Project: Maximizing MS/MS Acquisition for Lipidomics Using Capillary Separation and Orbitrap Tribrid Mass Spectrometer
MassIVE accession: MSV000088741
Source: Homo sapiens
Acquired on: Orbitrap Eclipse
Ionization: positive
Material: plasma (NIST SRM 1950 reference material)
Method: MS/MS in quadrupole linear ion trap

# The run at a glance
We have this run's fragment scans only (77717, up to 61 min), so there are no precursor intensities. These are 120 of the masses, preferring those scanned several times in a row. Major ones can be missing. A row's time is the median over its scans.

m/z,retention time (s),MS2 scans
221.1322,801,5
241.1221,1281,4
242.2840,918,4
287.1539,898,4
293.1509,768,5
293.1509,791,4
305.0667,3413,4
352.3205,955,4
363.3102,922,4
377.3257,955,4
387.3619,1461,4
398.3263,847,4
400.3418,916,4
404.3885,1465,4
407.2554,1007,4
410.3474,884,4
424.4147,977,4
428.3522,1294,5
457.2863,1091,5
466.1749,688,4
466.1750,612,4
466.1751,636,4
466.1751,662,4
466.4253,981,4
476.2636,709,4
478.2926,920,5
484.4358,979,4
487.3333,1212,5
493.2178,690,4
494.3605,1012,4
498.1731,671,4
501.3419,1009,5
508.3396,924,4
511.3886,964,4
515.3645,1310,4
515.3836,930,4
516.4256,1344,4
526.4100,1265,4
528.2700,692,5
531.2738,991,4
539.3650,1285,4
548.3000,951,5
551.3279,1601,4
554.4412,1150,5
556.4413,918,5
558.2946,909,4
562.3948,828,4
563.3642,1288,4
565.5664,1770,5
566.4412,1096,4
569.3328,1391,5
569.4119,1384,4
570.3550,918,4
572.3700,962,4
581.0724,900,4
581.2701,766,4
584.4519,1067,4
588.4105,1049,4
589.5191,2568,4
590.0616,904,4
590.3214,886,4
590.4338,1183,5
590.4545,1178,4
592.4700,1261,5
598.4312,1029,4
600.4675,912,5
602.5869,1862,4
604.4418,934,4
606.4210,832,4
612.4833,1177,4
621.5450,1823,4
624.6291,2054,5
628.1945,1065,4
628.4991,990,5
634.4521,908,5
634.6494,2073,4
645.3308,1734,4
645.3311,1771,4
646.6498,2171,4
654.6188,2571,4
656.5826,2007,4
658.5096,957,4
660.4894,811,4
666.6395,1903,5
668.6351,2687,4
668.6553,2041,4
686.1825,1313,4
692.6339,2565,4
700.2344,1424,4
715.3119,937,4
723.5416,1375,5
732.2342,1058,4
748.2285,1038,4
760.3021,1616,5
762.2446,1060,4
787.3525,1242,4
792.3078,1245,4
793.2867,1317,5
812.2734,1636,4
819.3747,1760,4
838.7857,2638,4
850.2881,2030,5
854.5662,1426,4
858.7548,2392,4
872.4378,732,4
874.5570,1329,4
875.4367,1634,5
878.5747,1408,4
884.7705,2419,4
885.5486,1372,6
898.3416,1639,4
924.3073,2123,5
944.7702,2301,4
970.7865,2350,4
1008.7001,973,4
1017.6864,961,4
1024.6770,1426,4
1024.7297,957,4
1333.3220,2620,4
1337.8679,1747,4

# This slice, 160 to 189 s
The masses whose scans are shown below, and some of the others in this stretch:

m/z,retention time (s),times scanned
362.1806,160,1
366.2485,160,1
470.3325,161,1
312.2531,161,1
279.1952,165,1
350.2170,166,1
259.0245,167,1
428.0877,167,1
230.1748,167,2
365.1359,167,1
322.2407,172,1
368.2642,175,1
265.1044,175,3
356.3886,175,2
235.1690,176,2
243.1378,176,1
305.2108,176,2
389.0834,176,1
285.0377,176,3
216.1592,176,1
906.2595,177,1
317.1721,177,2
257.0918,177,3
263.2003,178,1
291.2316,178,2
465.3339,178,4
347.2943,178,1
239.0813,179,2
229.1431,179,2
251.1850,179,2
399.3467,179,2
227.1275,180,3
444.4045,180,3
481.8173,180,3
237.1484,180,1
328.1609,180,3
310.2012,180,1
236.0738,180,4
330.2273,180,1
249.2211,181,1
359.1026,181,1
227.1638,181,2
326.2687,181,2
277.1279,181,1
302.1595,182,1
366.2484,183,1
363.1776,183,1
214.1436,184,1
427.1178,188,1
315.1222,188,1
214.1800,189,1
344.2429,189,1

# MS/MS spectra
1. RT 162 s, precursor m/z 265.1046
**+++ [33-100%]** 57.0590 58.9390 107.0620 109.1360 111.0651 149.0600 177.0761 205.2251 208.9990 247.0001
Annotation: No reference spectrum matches. Formula: undetermined.

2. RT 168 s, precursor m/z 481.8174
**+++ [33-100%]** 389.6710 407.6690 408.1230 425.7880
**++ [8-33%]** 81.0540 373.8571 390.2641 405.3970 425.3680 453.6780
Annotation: Reads as inorganic or metal-containing ion.

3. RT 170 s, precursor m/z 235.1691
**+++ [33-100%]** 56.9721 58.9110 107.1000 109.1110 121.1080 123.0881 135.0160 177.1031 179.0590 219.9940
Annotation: Best ion formula, uncertain: C15H23O2+. This scan alone may not settle the call. Much of the strong signal is not assigned to this ion.

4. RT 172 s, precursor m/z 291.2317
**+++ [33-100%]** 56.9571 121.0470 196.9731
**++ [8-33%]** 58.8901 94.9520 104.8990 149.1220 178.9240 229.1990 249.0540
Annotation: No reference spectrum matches. Formula: undetermined.

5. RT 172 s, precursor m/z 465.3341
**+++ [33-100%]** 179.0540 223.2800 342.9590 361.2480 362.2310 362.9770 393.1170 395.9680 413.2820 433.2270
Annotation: Best ion formula, uncertain: C26H50KO4+. This ion alone may not settle the call. Much of the strong signal is not assigned to this ion.

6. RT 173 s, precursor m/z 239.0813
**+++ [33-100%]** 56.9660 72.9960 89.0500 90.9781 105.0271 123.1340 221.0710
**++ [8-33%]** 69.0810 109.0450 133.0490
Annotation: Ion C14H11N2O2+, likely [M+H]+ of C14H10N2O2; structure open.

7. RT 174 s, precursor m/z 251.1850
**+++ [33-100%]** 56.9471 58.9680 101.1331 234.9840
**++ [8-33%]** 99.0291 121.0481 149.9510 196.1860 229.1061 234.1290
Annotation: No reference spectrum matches. Formula: undetermined.

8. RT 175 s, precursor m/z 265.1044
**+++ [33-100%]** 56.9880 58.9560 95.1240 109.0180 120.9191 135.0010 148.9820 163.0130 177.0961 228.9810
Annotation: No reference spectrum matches. Formula: undetermined.

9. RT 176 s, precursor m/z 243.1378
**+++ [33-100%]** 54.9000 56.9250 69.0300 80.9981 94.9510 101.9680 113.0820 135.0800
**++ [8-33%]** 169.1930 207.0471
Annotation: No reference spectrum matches. Formula: undetermined.

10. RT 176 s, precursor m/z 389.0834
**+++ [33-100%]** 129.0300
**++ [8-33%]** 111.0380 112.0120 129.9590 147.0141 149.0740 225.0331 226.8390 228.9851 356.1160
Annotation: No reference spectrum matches. Formula: undetermined.

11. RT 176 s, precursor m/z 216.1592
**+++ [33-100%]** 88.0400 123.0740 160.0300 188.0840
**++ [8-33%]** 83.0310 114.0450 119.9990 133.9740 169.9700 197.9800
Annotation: Best ion formula, uncertain: C11H22NO3+. Much of the strong signal is not assigned to this ion.

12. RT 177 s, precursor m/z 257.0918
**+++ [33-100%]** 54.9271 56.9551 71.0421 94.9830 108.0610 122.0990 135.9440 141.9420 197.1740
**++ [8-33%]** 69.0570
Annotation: Best ion formula, uncertain: C14H13N2O3+. This ion alone may not settle the call. Much of the strong signal is not assigned to this ion.

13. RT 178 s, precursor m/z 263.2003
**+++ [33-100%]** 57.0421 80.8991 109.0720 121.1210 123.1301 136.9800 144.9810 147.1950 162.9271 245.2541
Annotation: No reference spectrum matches. Formula: undetermined.

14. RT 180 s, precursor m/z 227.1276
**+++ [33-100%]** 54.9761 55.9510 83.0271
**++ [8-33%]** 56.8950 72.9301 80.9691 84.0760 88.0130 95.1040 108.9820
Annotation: Best ion formula, uncertain: C12H19O4+. This scan alone may not settle the call. Much of the strong signal is not assigned to this ion.

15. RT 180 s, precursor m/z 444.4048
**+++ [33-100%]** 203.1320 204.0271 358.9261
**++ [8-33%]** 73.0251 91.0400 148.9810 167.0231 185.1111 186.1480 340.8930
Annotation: Best ion formula, uncertain: C26H54NO4+. Much of the strong signal is not assigned to this ion.

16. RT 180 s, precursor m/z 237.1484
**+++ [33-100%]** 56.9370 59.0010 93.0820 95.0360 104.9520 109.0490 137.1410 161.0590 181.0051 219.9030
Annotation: Best ion formula, uncertain: C14H21O3+. Much of the strong signal is not assigned to this ion.

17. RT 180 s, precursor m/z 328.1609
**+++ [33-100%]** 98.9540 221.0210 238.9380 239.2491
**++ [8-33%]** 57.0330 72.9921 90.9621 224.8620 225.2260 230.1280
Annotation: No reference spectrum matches. Formula: undetermined.

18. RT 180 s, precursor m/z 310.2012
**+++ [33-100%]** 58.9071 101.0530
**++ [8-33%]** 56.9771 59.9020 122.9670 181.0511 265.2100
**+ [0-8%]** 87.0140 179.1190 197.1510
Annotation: Best ion formula, uncertain: C17H28NO4+. Much of the strong signal is not assigned to this ion.

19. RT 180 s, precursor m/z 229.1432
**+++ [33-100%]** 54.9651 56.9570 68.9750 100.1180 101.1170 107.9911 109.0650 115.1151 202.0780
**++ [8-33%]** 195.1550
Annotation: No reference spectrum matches. Formula: undetermined. Losses from the precursor: H2S to 195.1550.

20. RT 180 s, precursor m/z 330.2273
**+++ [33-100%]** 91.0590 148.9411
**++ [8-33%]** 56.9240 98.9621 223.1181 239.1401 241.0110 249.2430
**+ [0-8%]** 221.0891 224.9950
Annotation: Best ion formula, uncertain: C17H32NO5+.

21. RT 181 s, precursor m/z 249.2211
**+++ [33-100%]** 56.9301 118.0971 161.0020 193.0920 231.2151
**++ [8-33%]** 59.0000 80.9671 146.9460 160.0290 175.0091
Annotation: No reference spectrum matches. Formula: undetermined.

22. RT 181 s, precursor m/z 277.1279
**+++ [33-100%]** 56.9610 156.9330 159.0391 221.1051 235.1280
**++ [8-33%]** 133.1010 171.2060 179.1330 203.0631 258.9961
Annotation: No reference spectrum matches. Formula: undetermined.

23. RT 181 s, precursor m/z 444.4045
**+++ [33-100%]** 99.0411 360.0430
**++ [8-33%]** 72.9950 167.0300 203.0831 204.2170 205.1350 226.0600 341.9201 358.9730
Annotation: Best ion formula, uncertain: C26H54NO4+. Much of the strong signal is not assigned to this ion.

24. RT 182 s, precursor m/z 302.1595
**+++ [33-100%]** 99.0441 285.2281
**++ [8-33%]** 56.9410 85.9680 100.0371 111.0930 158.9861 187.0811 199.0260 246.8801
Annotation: Ion formula C14H24NO6+; adduct and structure open. This scan alone may not settle the call. Much of the strong signal is not assigned to this ion.

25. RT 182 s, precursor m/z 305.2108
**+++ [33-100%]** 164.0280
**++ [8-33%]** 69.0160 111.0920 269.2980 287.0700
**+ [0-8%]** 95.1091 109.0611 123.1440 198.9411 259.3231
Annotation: Best ion formula, uncertain: C19H29O3+. This ion alone may not settle the call. Much of the strong signal is not assigned to this ion.

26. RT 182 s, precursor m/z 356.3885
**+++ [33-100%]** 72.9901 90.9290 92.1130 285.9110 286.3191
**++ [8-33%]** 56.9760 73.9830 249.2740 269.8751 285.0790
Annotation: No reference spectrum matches. Formula: undetermined.

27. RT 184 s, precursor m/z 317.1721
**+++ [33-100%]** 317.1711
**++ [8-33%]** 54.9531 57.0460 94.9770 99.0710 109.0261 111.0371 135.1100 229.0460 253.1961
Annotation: Best ion formula, uncertain: C17H26NaO4+. Much of the strong signal is not assigned to this ion.

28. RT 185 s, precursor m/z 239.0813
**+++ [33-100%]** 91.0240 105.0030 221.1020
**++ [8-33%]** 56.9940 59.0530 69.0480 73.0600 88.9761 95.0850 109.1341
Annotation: Best ion formula, uncertain: C14H11N2O2+. This scan alone may not settle the call. Much of the strong signal is not assigned to this ion.

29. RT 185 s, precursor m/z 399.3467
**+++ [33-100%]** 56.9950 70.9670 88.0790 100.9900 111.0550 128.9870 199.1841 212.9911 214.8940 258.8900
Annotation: Best ion formula, uncertain: C24H47O4+. Much of the strong signal is not assigned to this ion.

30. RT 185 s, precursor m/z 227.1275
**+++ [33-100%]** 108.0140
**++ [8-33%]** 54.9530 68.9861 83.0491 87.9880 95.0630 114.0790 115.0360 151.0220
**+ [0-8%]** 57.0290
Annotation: Ion formula C12H19O4+; adduct and structure open. This scan alone may not settle the call. Much of the strong signal is not assigned to this ion.

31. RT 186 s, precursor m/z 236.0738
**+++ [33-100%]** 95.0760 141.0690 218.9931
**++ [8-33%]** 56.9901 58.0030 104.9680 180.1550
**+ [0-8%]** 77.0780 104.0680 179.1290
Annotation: Best ion formula, uncertain: C12H14NO2S+. Much of the strong signal is not assigned to this ion.

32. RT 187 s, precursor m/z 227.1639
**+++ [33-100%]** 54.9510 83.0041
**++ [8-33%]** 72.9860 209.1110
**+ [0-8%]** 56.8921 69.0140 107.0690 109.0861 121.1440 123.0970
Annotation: Ion formula C13H23O3+; adduct and structure open. This scan alone may not settle the call. Much of the strong signal is not assigned to this ion.

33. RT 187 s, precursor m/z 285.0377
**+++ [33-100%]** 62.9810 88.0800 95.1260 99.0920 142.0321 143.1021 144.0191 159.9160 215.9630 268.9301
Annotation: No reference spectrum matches. Formula: undetermined. Losses from the precursor: C2H8NO4P to 144.0191.

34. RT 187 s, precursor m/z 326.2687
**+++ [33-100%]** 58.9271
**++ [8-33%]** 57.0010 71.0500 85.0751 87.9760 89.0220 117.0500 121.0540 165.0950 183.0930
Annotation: Best ion formula, uncertain: C19H36NO3+. This scan alone may not settle the call. Much of the strong signal is not assigned to this ion.

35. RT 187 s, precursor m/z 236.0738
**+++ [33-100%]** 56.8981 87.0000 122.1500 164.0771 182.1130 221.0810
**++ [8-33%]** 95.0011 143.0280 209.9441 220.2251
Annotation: Ion formula C12H14NO2S+; adduct and structure open. This scan alone may not settle the call. Much of the strong signal is not assigned to this ion.

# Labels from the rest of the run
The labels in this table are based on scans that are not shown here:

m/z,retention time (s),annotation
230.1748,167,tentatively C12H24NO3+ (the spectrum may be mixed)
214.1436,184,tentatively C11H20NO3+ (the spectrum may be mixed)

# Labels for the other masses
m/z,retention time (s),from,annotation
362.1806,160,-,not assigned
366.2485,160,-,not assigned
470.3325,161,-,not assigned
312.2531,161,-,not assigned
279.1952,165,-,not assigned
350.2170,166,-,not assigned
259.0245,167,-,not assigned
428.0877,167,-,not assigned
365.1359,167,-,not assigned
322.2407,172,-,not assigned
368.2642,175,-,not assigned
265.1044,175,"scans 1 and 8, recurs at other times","not assigned (perhaps background, or a peak's tail)"
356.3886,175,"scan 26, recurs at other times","not assigned (perhaps background, or a peak's tail)"
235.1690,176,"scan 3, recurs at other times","tentatively C15H23O2+ (the spectrum may be mixed) (perhaps background, or a peak's tail)"
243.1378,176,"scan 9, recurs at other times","not assigned (perhaps background, or a peak's tail)"
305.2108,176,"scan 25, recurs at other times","tentatively C19H29O3+ (the spectrum may be mixed) (perhaps background, or a peak's tail)"
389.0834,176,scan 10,not assigned
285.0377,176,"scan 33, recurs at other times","not assigned (perhaps background, or a peak's tail)"
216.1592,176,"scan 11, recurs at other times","tentatively C11H22NO3+ (the spectrum may be mixed) (perhaps background, or a peak's tail)"
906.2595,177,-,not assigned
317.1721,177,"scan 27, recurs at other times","tentatively C17H26NaO4+ (the spectrum may be mixed) (perhaps background, or a peak's tail)"
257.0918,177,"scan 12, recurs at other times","tentatively C14H13N2O3+ (the spectrum may be mixed) (perhaps background, or a peak's tail)"
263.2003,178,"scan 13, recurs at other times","not assigned (perhaps background, or a peak's tail)"
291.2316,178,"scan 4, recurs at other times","not assigned (perhaps background, or a peak's tail)"
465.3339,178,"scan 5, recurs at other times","tentatively C26H50KO4+ (the spectrum may be mixed) (perhaps background, or a peak's tail)"
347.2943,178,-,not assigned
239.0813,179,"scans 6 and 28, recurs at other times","probably C14H10N2O2 [M+H]+ (perhaps background, or a peak's tail)"
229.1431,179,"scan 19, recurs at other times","not assigned (perhaps background, or a peak's tail)"
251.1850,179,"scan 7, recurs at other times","not assigned (perhaps background, or a peak's tail)"
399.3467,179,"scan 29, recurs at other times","tentatively C24H47O4+ (the spectrum may be mixed) (perhaps background, or a peak's tail)"
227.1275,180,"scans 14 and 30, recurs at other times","tentatively C12H19O4+ (the spectrum may be mixed) (perhaps background, or a peak's tail)"
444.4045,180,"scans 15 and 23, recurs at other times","tentatively C26H54NO4+ (the spectrum may be mixed) (perhaps background, or a peak's tail)"
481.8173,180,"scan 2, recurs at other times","probably an inorganic or metal-containing ion (perhaps background, or a peak's tail)"
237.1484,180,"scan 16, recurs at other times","tentatively C14H21O3+ (the spectrum may be mixed) (perhaps background, or a peak's tail)"
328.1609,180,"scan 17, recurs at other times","not assigned (perhaps background, or a peak's tail)"
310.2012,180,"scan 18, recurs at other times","tentatively C17H28NO4+ (the spectrum may be mixed) (perhaps background, or a peak's tail)"
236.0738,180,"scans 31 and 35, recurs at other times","tentatively C12H14NO2S+ (the spectrum may be mixed) (perhaps background, or a peak's tail)"
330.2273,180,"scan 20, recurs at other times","tentatively C17H32NO5+ (perhaps background, or a peak's tail)"
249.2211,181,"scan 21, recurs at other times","not assigned (perhaps background, or a peak's tail)"
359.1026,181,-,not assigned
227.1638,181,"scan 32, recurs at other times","probably C13H23O3+ (the spectrum may be mixed) (perhaps background, or a peak's tail)"
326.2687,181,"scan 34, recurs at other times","tentatively C19H36NO3+ (the spectrum may be mixed) (perhaps background, or a peak's tail)"
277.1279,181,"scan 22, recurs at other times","not assigned (perhaps background, or a peak's tail)"
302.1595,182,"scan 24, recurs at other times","probably C14H24NO6+ (the spectrum may be mixed) (perhaps background, or a peak's tail)"
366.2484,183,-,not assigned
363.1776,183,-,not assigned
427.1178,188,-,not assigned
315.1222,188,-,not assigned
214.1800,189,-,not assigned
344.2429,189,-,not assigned